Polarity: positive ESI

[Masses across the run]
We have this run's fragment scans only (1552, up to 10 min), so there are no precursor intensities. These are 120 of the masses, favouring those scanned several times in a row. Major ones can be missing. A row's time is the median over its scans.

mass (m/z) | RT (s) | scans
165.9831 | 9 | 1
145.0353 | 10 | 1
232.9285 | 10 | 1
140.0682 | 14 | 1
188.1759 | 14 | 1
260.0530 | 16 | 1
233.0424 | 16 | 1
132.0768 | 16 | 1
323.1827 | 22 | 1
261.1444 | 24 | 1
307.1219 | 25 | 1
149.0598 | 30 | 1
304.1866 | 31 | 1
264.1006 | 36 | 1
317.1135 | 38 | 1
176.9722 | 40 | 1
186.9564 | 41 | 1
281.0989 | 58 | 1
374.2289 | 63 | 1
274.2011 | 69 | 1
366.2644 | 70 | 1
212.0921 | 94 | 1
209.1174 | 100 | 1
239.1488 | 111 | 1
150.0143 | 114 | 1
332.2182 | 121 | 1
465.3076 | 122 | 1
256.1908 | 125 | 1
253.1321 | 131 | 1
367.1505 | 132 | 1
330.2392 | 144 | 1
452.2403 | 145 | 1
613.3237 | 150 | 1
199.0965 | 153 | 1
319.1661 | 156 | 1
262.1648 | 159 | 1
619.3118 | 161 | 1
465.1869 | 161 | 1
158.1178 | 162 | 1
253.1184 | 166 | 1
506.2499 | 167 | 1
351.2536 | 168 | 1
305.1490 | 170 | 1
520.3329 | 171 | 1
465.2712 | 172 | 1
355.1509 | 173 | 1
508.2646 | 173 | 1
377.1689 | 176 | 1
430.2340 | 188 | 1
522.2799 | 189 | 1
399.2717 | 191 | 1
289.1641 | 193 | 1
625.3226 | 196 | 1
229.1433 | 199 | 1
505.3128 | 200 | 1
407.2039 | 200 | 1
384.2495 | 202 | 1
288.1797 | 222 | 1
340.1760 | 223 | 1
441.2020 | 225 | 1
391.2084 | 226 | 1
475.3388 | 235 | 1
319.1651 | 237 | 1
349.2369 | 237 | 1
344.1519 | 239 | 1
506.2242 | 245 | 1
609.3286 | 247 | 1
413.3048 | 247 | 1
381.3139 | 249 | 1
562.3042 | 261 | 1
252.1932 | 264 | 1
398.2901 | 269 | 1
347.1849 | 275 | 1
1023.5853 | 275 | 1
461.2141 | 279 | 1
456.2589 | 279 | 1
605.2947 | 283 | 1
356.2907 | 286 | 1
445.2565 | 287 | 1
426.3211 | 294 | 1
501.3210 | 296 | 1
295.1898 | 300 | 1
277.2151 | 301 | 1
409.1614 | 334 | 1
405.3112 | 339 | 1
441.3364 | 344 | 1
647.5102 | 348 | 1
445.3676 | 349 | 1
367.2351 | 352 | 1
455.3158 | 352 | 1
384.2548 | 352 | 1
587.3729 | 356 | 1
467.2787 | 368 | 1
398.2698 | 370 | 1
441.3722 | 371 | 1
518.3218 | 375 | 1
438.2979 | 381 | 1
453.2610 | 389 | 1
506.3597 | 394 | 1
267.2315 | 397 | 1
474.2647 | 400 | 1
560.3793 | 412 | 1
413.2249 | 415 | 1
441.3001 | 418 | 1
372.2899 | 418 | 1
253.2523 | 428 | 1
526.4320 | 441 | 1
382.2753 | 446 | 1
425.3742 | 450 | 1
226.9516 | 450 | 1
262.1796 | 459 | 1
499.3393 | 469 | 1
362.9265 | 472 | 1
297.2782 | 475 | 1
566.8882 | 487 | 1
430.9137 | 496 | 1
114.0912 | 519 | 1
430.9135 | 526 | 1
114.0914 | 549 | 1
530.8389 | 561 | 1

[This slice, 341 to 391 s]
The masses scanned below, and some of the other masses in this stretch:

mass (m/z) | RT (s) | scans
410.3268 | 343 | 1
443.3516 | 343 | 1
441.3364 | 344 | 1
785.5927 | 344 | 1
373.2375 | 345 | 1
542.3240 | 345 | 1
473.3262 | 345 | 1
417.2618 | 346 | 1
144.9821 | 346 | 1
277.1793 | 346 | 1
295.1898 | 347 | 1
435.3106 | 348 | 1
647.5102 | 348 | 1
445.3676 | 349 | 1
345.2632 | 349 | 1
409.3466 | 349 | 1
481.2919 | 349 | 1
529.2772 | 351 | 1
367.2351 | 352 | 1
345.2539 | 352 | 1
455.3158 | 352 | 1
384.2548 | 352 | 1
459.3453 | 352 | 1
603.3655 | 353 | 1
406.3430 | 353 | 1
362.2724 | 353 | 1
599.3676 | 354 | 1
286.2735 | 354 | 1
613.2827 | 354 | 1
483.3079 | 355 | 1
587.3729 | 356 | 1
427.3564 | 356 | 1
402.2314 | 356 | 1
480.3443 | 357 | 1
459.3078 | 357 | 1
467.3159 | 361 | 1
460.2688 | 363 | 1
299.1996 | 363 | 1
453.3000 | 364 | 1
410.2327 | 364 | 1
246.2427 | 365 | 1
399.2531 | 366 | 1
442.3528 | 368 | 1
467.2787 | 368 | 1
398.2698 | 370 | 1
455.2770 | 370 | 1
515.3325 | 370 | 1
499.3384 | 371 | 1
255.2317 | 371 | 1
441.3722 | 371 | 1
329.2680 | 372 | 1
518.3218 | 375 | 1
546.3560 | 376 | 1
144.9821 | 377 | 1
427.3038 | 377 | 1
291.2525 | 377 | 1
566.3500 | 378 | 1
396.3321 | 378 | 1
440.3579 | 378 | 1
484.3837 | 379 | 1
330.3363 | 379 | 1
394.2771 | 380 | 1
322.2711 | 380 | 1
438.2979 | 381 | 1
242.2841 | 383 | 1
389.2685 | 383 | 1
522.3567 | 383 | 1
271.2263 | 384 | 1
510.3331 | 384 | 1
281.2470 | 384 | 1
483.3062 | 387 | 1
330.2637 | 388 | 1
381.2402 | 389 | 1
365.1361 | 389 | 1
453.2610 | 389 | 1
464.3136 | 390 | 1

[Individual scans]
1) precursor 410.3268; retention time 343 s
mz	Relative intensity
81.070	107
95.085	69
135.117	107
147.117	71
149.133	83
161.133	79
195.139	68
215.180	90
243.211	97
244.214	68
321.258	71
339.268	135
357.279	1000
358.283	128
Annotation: Deoxycholic acid, C24H40O4, [M+NH4]+, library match (level 2). SMILES C1(O)CC2C(CCC3CC(O)CCC32C)C2CCC(C(C)CCC(=O)O)C12C The isomer ChenoDeoxyCholic acid (CC(CCC(=O)O)C1CCC2C3C(O)CC4CC(O)CCC4(C)C3CCC12C) fits about as well. Compound class: Lipids and lipid-like molecules / Steroids and steroid derivatives.
Assigned peaks: 357.279 C24H37O2+; 339.268 C24H35O+; 321.258 C24H33+; 215.180 C16H23+; 195.139 C12H19O2+; 161.133 C12H17+; 149.133 C11H17+; 147.117 C11H15+; 135.117 C10H15+; 95.085 C7H11+; 81.070 C6H9+

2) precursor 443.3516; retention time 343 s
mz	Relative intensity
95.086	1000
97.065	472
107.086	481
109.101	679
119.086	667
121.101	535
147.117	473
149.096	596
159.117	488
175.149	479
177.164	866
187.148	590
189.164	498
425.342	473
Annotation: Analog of Betulonic acid (C=C(C)C1CCC2(C(=O)O)CCC3(C)C(CCC4C5(C)CCC(=O)C(C)(C)C5CCC43C)C12); mass difference -12.0000, -C. That gives C29H46O3 ([M+H]+). Treat the relationship as a lead only.
Assigned peaks: 425.342 C29H45O2+; 189.164 C14H21+; 187.148 C14H19+; 177.164 C13H21+; 175.149 C13H19+; 159.117 C12H15+; 147.117 C11H15+; 121.101 C9H13+; 119.086 C9H11+; 109.101 C8H13+; 107.086 C8H11+; 95.086 C7H11+

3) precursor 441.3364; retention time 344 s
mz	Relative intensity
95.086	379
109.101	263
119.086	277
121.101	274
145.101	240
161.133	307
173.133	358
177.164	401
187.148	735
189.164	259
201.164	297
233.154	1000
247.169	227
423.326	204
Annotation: Composition C29H45O3+; not identified further. Likely class: Prenol lipids.
Assigned peaks: 423.326 C29H43O2+; 247.169 C16H23O2+; 233.154 C15H21O2+; 201.164 C15H21+; 189.164 C14H21+; 187.148 C14H19+; 177.164 C13H21+; 173.133 C13H17+; 161.133 C12H17+; 145.101 C11H13+; 121.101 C9H13+; 119.086 C9H11+; 109.101 C8H13+; 95.086 C7H11+

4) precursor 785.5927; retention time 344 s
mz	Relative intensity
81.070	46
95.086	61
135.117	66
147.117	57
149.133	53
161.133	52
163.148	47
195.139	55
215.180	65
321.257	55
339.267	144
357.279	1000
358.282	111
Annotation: Comes out with scan 1, and the two masses fit one molecule, C24H40O4, as [M+NH4]+ there and [2M+H]+ here. That would make the ion C48H81O8+.
Assigned peaks: 357.279 C24H37O2+; 339.267 C24H35O+; 321.257 C24H33+; 215.180 C16H23+; 195.139 C12H19O2+; 163.148 C12H19+; 161.133 C12H17+; 149.133 C11H17+; 147.117 C11H15+; 135.117 C10H15+; 95.086 C7H11+; 81.070 C6H9+

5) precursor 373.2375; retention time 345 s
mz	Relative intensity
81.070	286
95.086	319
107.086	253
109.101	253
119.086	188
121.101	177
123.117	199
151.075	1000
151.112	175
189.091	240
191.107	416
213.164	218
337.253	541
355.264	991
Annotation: [M+H]+ of C23H32O4; a weak lead is 9'-carboxy-gamma-tocotrienol, CC(=CCCC1(C)CCc2cc(O)c(C)c(C)c2O1)CCC=C(C)C(=O)O or something close to it.
Possible structures for C23H32O4 [M+H]+ (probability): 9'-carboxy-gamma-tocotrienol, CC(=CCCC1(C)CCc2cc(O)c(C)c(C)c2O1)CCC=C(C)C(=O)O 43%; COc1cc(C)c2c(c1)CCC(C)(CCC=C(C)CC=CC(C)C(=O)O)O2 12%; COc1cc(C)c2c(c1)CCC(C)(CC(=O)C=C(C)CCC=C(C)CO)O2 5%; something else 40%
Assigned peaks: 213.164 C16H21+; 191.107 C12H15O2+; 189.091 C12H13O2+; 151.112 C10H15O+; 151.075 C9H11O2+; 123.117 C9H15+; 121.101 C9H13+; 119.086 C9H11+; 109.101 C8H13+; 107.086 C8H11+; 95.086 C7H11+; 81.070 C6H9+

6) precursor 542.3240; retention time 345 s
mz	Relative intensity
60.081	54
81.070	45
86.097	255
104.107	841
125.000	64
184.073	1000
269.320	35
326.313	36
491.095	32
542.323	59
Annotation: [M+H]+ of LPC 20:5, C28H48NO7P (rule-based lipid annotation).
Assigned peaks: 542.323 C28H49NO7P+ (precursor); 184.073 C5H15NO4P+; 125.000 C2H6O4P+; 104.107 C5H14NO+; 86.097 C5H12N+; 81.070 C6H9+; 60.081 C3H10N+

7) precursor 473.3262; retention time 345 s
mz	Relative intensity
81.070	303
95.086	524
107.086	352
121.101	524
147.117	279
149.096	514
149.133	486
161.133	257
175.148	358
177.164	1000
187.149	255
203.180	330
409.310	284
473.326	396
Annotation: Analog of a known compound (C=C(C)C1CCC2(C(=O)O)CCC3(C)C(CCC4C5(C)CCC(=O)C(C)(C)C5C(O)CC43C)C12); mass difference +1.9793, +O -CH2. Ion C29H45O5+, neutral C29H44O5. The formula is firmer than the structure.
Assigned peaks: 473.326 C29H45O5+ (precursor); 409.310 C28H41O2+; 203.180 C15H23+; 187.149 C14H19+; 177.164 C13H21+; 175.148 C13H19+; 161.133 C12H17+; 149.133 C11H17+; 149.096 C10H13O+; 147.117 C11H15+; 121.101 C9H13+; 107.086 C8H11+; 95.086 C7H11+; 81.070 C6H9+

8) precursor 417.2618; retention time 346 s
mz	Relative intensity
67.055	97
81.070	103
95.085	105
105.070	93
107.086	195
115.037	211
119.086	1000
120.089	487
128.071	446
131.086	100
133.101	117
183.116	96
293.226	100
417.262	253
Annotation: Small ions: 133.101 C10H13+, 131.086 C10H11+, 128.071 C6H10NO2+, 119.086 C9H11+, 107.086 C8H11+, 105.070 C8H9+, 95.085 C7H11+, 81.070 C6H9+, 67.055 C5H7+. No confident formula. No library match.

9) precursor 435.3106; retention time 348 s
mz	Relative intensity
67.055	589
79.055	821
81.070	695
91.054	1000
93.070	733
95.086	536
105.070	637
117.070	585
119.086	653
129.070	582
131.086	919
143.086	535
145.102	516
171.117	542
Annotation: Best ion formula, uncertain: C26H43O5+.
Assigned peaks: 171.117 C13H15+; 145.102 C11H13+; 143.086 C11H11+; 131.086 C10H11+; 129.070 C10H9+; 119.086 C9H11+; 117.070 C9H9+; 105.070 C8H9+; 95.086 C7H11+; 93.070 C7H9+; 91.054 C7H7+; 81.070 C6H9+; 79.055 C6H7+; 67.055 C5H7+

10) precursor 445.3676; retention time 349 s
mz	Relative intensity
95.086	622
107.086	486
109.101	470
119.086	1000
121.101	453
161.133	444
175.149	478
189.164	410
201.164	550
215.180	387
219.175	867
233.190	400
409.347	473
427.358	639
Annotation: Likely formula C29H48O3 ([M+H]+, ion C29H49O3+).
Assigned peaks: 427.358 C29H47O2+; 409.347 C29H45O+; 233.190 C16H25O+; 219.175 C15H23O+; 215.180 C16H23+; 201.164 C15H21+; 189.164 C14H21+; 175.149 C13H19+; 161.133 C12H17+; 121.101 C9H13+; 119.086 C9H11+; 109.101 C8H13+; 107.086 C8H11+; 95.086 C7H11+

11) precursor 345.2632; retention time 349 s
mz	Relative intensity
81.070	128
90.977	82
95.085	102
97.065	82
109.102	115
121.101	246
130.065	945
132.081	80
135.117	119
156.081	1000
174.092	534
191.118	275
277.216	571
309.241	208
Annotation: Best ion formula, uncertain: C19H37O5+. Much of the strong signal is not assigned to this ion.

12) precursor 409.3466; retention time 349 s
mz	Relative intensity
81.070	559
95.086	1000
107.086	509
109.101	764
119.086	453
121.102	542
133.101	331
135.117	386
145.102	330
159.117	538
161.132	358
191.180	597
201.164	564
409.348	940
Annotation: Comes out with scan 10, and the two masses fit one molecule, C29H48O3, as [M+H]+ there and [M+H-2H2O]+ here. So this ion is probably C29H45O+.
Assigned peaks: 409.348 C29H45O+ (precursor); 201.164 C15H21+; 191.180 C14H23+; 161.132 C12H17+; 159.117 C12H15+; 145.102 C11H13+; 135.117 C10H15+; 133.101 C10H13+; 121.102 C9H13+; 119.086 C9H11+; 109.101 C8H13+; 107.086 C8H11+; 95.086 C7H11+; 81.070 C6H9+

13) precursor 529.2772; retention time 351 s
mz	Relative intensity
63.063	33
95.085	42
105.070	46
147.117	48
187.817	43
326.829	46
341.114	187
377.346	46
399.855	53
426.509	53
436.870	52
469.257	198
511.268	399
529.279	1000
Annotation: Composition C28H42NaO8+; not identified further.
Assigned peaks: 529.279 C28H42NaO8+ (precursor); 511.268 C28H40NaO7+; 469.257 C26H38NaO6+; 147.117 C11H15+; 105.070 C8H9+; 95.085 C7H11+

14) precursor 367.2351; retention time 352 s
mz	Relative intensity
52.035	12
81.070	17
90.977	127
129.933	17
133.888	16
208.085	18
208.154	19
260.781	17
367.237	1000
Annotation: Composition C21H32N2NaO2+; not identified further. This ion alone may not settle the call.

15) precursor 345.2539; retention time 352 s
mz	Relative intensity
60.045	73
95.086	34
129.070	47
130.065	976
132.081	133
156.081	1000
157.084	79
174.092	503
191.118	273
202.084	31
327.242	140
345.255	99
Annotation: Likely formula C21H32N2O2 ([M+H]+, ion C21H33N2O2+). Likely class: Indoles and derivatives.
Possible structures for C21H32N2O2 [M+H]+ (probability): CCCCCCCCCC(=O)NC(CO)Cc1c[nH]c2ccccc12 (in silico) 21%; something else 79%
Assigned peaks: 345.255 C21H33N2O2+ (precursor); 191.118 C11H15N2O+; 174.092 C11H12NO+; 156.081 C11H10N+; 132.081 C9H10N+; 130.065 C9H8N+; 129.070 C10H9+; 60.045 C2H6NO+

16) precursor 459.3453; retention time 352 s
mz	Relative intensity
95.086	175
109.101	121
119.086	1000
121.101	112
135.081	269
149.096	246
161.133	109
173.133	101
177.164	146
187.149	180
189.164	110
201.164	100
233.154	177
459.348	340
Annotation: Best ion formula, uncertain: C29H47O4+.
Assigned peaks: 459.348 C29H47O4+ (precursor); 233.154 C15H21O2+; 201.164 C15H21+; 189.164 C14H21+; 187.149 C14H19+; 177.164 C13H21+; 173.133 C13H17+; 161.133 C12H17+; 149.096 C10H13O+; 135.081 C9H11O+; 121.101 C9H13+; 119.086 C9H11+; 109.101 C8H13+; 95.086 C7H11+

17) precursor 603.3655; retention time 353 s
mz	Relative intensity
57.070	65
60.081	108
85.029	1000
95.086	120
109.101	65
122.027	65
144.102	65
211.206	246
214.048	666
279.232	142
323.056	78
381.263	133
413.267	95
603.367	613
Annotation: Small ions: 144.102 C7H14NO2+, 109.101 C8H13+, 95.086 C7H11+, 85.029 C4H5O2+, 60.081 C3H10N+, 57.070 C4H9+. No confident formula. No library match.

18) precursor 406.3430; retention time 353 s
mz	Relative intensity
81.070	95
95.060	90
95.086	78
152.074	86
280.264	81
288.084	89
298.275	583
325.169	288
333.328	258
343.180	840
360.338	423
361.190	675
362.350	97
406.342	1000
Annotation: Composition C24H44N3O2+; not identified further. A better scan would help confirm this.

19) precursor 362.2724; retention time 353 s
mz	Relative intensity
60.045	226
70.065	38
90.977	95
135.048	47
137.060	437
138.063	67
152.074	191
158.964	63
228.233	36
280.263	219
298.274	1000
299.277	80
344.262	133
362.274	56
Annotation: Likely formula C19H39NO3S ([M+H]+, ion C19H40NO3S+). A better scan would help confirm this.
Possible structures for C19H39NO3S [M+H]+ (probability): CCCCCCCCCCCCCC(=O)NC(CO)CCS(C)=O (in silico) 15%; something else 85%
Assigned peaks: 362.274 C19H40NO3S+ (precursor); 344.262 C19H38NO2S+; 298.274 C18H36NO2+; 280.263 C18H34NO+; 152.074 C5H14NO2S+; 137.060 C8H9O2+; 135.048 C5H11O2S+; 60.045 C2H6NO+

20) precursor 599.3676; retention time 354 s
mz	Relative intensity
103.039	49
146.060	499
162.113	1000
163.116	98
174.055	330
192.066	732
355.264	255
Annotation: Best ion formula, uncertain: C34H51N2O7+.
Possible structures for C34H47NO7 [M+NH4]+ (probability): CC(CCC(=O)O)C1CCC2C3C(O)CC4CC(OC(=O)CC5C(=O)Nc6ccccc65)CCC4(C)C3CC(O)C12C (in silico) 21%; something else 79%
Assigned peaks: 355.264 C24H35O2+; 192.066 C10H10NO3+; 174.055 C10H8NO2+; 162.113 C7H16NO3+; 146.060 C9H8NO+; 103.039 C4H7O3+

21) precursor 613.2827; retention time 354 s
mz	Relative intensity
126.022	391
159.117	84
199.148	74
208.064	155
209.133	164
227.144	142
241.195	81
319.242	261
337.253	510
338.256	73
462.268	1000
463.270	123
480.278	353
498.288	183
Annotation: Composition C26H49N2O10S2+; not identified further. Likely class: Steroids and steroid derivatives.
Assigned peaks: 241.195 C18H25+; 227.144 C16H19O+; 208.064 C7H14NO4S+; 199.148 C15H19+; 159.117 C12H15+; 126.022 C2H8NO3S+

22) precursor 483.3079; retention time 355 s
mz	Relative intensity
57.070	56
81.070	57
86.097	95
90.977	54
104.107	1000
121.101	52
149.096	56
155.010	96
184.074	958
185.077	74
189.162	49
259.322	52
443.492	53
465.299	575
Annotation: Neutral losses: H2O to 465.299. Small ions: 149.096 C10H13O+, 121.101 C9H13+, 104.107 C5H14NO+, 86.097 C5H12N+, 81.070 C6H9+, 57.070 C4H9+. No confident formula. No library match.

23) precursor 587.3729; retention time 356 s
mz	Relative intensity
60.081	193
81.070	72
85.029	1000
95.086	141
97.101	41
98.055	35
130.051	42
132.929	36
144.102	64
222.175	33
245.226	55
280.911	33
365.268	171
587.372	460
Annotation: Small ions: 144.102 C7H14NO2+, 95.086 C7H11+, 85.029 C4H5O2+, 81.070 C6H9+, 60.081 C3H10N+. No confident formula. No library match.

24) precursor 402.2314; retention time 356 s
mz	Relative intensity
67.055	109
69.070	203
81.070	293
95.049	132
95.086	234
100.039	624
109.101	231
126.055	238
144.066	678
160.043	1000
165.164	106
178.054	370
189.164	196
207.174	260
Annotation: Best ion formula, uncertain: C20H36NO5S+.
Assigned peaks: 207.174 C14H23O+; 189.164 C14H21+; 178.054 C6H12NO3S+; 165.164 C12H21+; 160.043 C6H10NO2S+; 144.066 C6H10NO3+; 126.055 C6H8NO2+; 109.101 C8H13+; 100.039 C4H6NO2+; 95.086 C7H11+; 95.049 C6H7O+; 81.070 C6H9+; 69.070 C5H9+; 67.055 C5H7+

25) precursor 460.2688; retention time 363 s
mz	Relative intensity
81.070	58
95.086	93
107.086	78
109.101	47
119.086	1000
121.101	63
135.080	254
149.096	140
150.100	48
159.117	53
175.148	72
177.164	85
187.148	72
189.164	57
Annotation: Best ion formula, uncertain: C26H38NO6+. A better scan would help confirm this.
Assigned peaks: 189.164 C14H21+; 187.148 C14H19+; 177.164 C13H21+; 175.148 C13H19+; 159.117 C12H15+; 149.096 C10H13O+; 135.080 C9H11O+; 121.101 C9H13+; 119.086 C9H11+; 109.101 C8H13+; 107.086 C8H11+; 95.086 C7H11+; 81.070 C6H9+

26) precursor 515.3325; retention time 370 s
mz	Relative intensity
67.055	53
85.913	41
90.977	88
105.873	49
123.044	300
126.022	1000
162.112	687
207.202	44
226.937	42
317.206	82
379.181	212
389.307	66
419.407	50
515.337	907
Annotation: Small ions: 123.044 C7H7O2+, 67.055 C5H7+. No confident formula. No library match.

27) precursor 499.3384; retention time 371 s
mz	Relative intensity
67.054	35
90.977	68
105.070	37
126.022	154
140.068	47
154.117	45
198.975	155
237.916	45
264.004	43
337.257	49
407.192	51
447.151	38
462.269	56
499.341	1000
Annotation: Small ions: 105.070 C8H9+, 67.054 C5H7+. No confident formula. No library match.

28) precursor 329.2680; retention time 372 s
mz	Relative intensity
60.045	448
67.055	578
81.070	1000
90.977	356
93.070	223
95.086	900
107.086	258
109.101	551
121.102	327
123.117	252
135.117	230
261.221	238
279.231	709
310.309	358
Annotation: Likely formula C19H36O4 ([M+H]+, ion C19H37O4+).
Assigned peaks: 279.231 C18H31O2+; 261.221 C18H29O+; 135.117 C10H15+; 123.117 C9H15+; 121.102 C9H13+; 109.101 C8H13+; 107.086 C8H11+; 95.086 C7H11+; 93.070 C7H9+; 81.070 C6H9+; 67.055 C5H7+

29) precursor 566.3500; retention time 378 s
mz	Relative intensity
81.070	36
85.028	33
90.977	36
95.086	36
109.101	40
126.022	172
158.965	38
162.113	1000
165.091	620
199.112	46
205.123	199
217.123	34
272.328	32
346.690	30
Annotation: Best ion formula, uncertain: C31H52NO6S+. A better scan would help confirm this.
Assigned peaks: 205.123 C13H17O2+; 199.112 C14H15O+; 165.091 C10H13O2+; 162.113 C7H16NO3+; 126.022 C2H8NO3S+

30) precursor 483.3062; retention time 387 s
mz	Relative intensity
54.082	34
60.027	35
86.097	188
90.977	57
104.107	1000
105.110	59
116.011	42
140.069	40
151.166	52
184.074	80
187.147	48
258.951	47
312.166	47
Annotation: Small ions: 104.107 C5H14NO+, 86.097 C5H12N+. Formula candidates: C25H43N2O7+, score 0.15. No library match.

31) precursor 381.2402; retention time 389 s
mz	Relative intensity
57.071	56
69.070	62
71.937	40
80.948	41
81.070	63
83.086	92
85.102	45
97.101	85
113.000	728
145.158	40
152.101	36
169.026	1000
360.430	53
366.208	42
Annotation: Best ion formula, uncertain: C18H38O6P+. This ion alone may not settle the call.
Assigned peaks: 169.026 C4H10O5P+; 145.158 C9H21O+; 113.000 CH6O4P+; 97.101 C7H13+; 85.102 C6H13+; 83.086 C6H11+; 81.070 C6H9+; 69.070 C5H9+; 57.071 C4H9+

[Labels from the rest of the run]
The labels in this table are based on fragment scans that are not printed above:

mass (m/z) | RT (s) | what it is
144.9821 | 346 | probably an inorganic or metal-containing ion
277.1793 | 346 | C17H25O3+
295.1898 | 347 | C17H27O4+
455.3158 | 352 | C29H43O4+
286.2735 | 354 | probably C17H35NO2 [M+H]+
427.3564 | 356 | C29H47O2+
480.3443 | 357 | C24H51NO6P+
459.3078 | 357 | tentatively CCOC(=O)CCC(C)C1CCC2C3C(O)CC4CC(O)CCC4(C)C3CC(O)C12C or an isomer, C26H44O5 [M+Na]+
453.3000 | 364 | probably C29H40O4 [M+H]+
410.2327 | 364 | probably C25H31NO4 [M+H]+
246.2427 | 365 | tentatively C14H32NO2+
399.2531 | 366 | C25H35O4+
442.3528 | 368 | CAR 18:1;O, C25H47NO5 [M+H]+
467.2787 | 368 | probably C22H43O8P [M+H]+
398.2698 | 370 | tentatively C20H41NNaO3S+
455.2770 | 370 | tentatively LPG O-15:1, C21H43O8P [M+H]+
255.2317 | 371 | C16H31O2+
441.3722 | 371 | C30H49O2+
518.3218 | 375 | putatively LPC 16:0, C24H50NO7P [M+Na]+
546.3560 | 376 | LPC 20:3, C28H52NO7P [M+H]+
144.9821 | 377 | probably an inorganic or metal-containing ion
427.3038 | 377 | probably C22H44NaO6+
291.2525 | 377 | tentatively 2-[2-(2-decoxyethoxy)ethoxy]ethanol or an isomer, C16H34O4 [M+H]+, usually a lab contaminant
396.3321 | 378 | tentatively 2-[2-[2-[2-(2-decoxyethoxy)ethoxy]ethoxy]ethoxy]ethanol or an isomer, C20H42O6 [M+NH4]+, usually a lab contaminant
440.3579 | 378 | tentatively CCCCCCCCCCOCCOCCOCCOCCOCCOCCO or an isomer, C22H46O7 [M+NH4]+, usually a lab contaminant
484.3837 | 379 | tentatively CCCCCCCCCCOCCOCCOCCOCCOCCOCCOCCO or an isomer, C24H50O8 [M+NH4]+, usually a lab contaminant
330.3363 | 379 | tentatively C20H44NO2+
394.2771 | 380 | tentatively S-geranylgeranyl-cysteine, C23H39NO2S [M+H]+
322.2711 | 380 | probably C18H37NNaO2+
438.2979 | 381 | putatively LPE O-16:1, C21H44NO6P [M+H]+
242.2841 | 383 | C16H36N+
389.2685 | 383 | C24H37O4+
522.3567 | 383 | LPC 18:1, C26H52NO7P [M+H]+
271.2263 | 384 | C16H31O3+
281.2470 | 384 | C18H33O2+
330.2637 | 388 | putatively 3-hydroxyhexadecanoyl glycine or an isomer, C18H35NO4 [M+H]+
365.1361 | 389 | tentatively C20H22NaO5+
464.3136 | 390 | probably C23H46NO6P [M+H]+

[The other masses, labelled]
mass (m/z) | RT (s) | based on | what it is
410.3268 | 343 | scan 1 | putatively Deoxycholic acid or an isomer, C24H40O4 [M+NH4]+
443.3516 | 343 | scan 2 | probably C29H46O3 [M+H]+
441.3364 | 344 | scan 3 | C29H45O3+
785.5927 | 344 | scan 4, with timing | probably [2M+H]+ of the molecule that gives 410.3268 (putatively Deoxycholic acid or an isomer)
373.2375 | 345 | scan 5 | tentatively 9'-carboxy-gamma-tocotrienol or an isomer, C23H32O4 [M+H]+
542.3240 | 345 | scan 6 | LPC 20:5, C28H48NO7P [M+H]+
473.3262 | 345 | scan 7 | C29H45O5+
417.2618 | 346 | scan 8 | unknown
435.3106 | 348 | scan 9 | tentatively C26H43O5+
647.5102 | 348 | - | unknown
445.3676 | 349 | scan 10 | probably C29H48O3 [M+H]+
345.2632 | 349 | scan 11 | tentatively C19H37O5+ (the spectrum may be mixed)
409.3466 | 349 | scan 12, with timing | probably [M+H-2H2O]+ of the molecule that gives 445.3676 (C29H48O3)
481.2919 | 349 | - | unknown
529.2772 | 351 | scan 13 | C28H42NaO8+
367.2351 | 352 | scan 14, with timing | probably [M+Na]+ of the molecule that gives 345.2539 (C21H32N2O2)
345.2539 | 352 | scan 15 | probably C21H32N2O2 [M+H]+
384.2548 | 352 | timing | probably [M+Na]+ of the molecule that gives 362.2724 (C19H39NO3S)
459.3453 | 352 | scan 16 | tentatively C29H47O4+
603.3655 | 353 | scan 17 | unknown
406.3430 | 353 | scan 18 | probably C24H44N3O2+
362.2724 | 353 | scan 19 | probably C19H39NO3S [M+H]+
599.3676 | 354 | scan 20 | tentatively C34H51N2O7+
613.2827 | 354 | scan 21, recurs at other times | C26H49N2O10S2+ (perhaps background, or a peak's tail)
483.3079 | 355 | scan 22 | unknown
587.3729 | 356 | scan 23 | unknown
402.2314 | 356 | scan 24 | tentatively C20H36NO5S+
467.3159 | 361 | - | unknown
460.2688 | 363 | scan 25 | tentatively C26H38NO6+
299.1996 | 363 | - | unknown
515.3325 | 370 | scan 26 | unknown
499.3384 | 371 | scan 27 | unknown
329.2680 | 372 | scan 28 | probably C19H36O4 [M+H]+
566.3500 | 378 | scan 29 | tentatively C31H52NO6S+
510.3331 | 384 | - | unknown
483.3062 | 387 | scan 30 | unknown
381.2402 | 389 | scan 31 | tentatively C18H38O6P+
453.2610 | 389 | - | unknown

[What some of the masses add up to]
- At 343 s, 2 masses probably come from one molecule, putatively Deoxycholic acid or an isomer (C24H40O4): 410.3268 [M+NH4]+ and 785.5927 [2M+H]+.
- At 349 s, 2 masses probably come from one molecule, C29H48O3: 445.3676 [M+H]+ and 409.3466 [M+H-2H2O]+.
- At 352 s, 2 masses probably come from one molecule, C21H32N2O2: 345.2539 [M+H]+ and 367.2351 [M+Na]+.
- At 353 s, 2 masses probably come from one molecule, C19H39NO3S: 362.2724 [M+H]+ and 384.2548 [M+Na]+.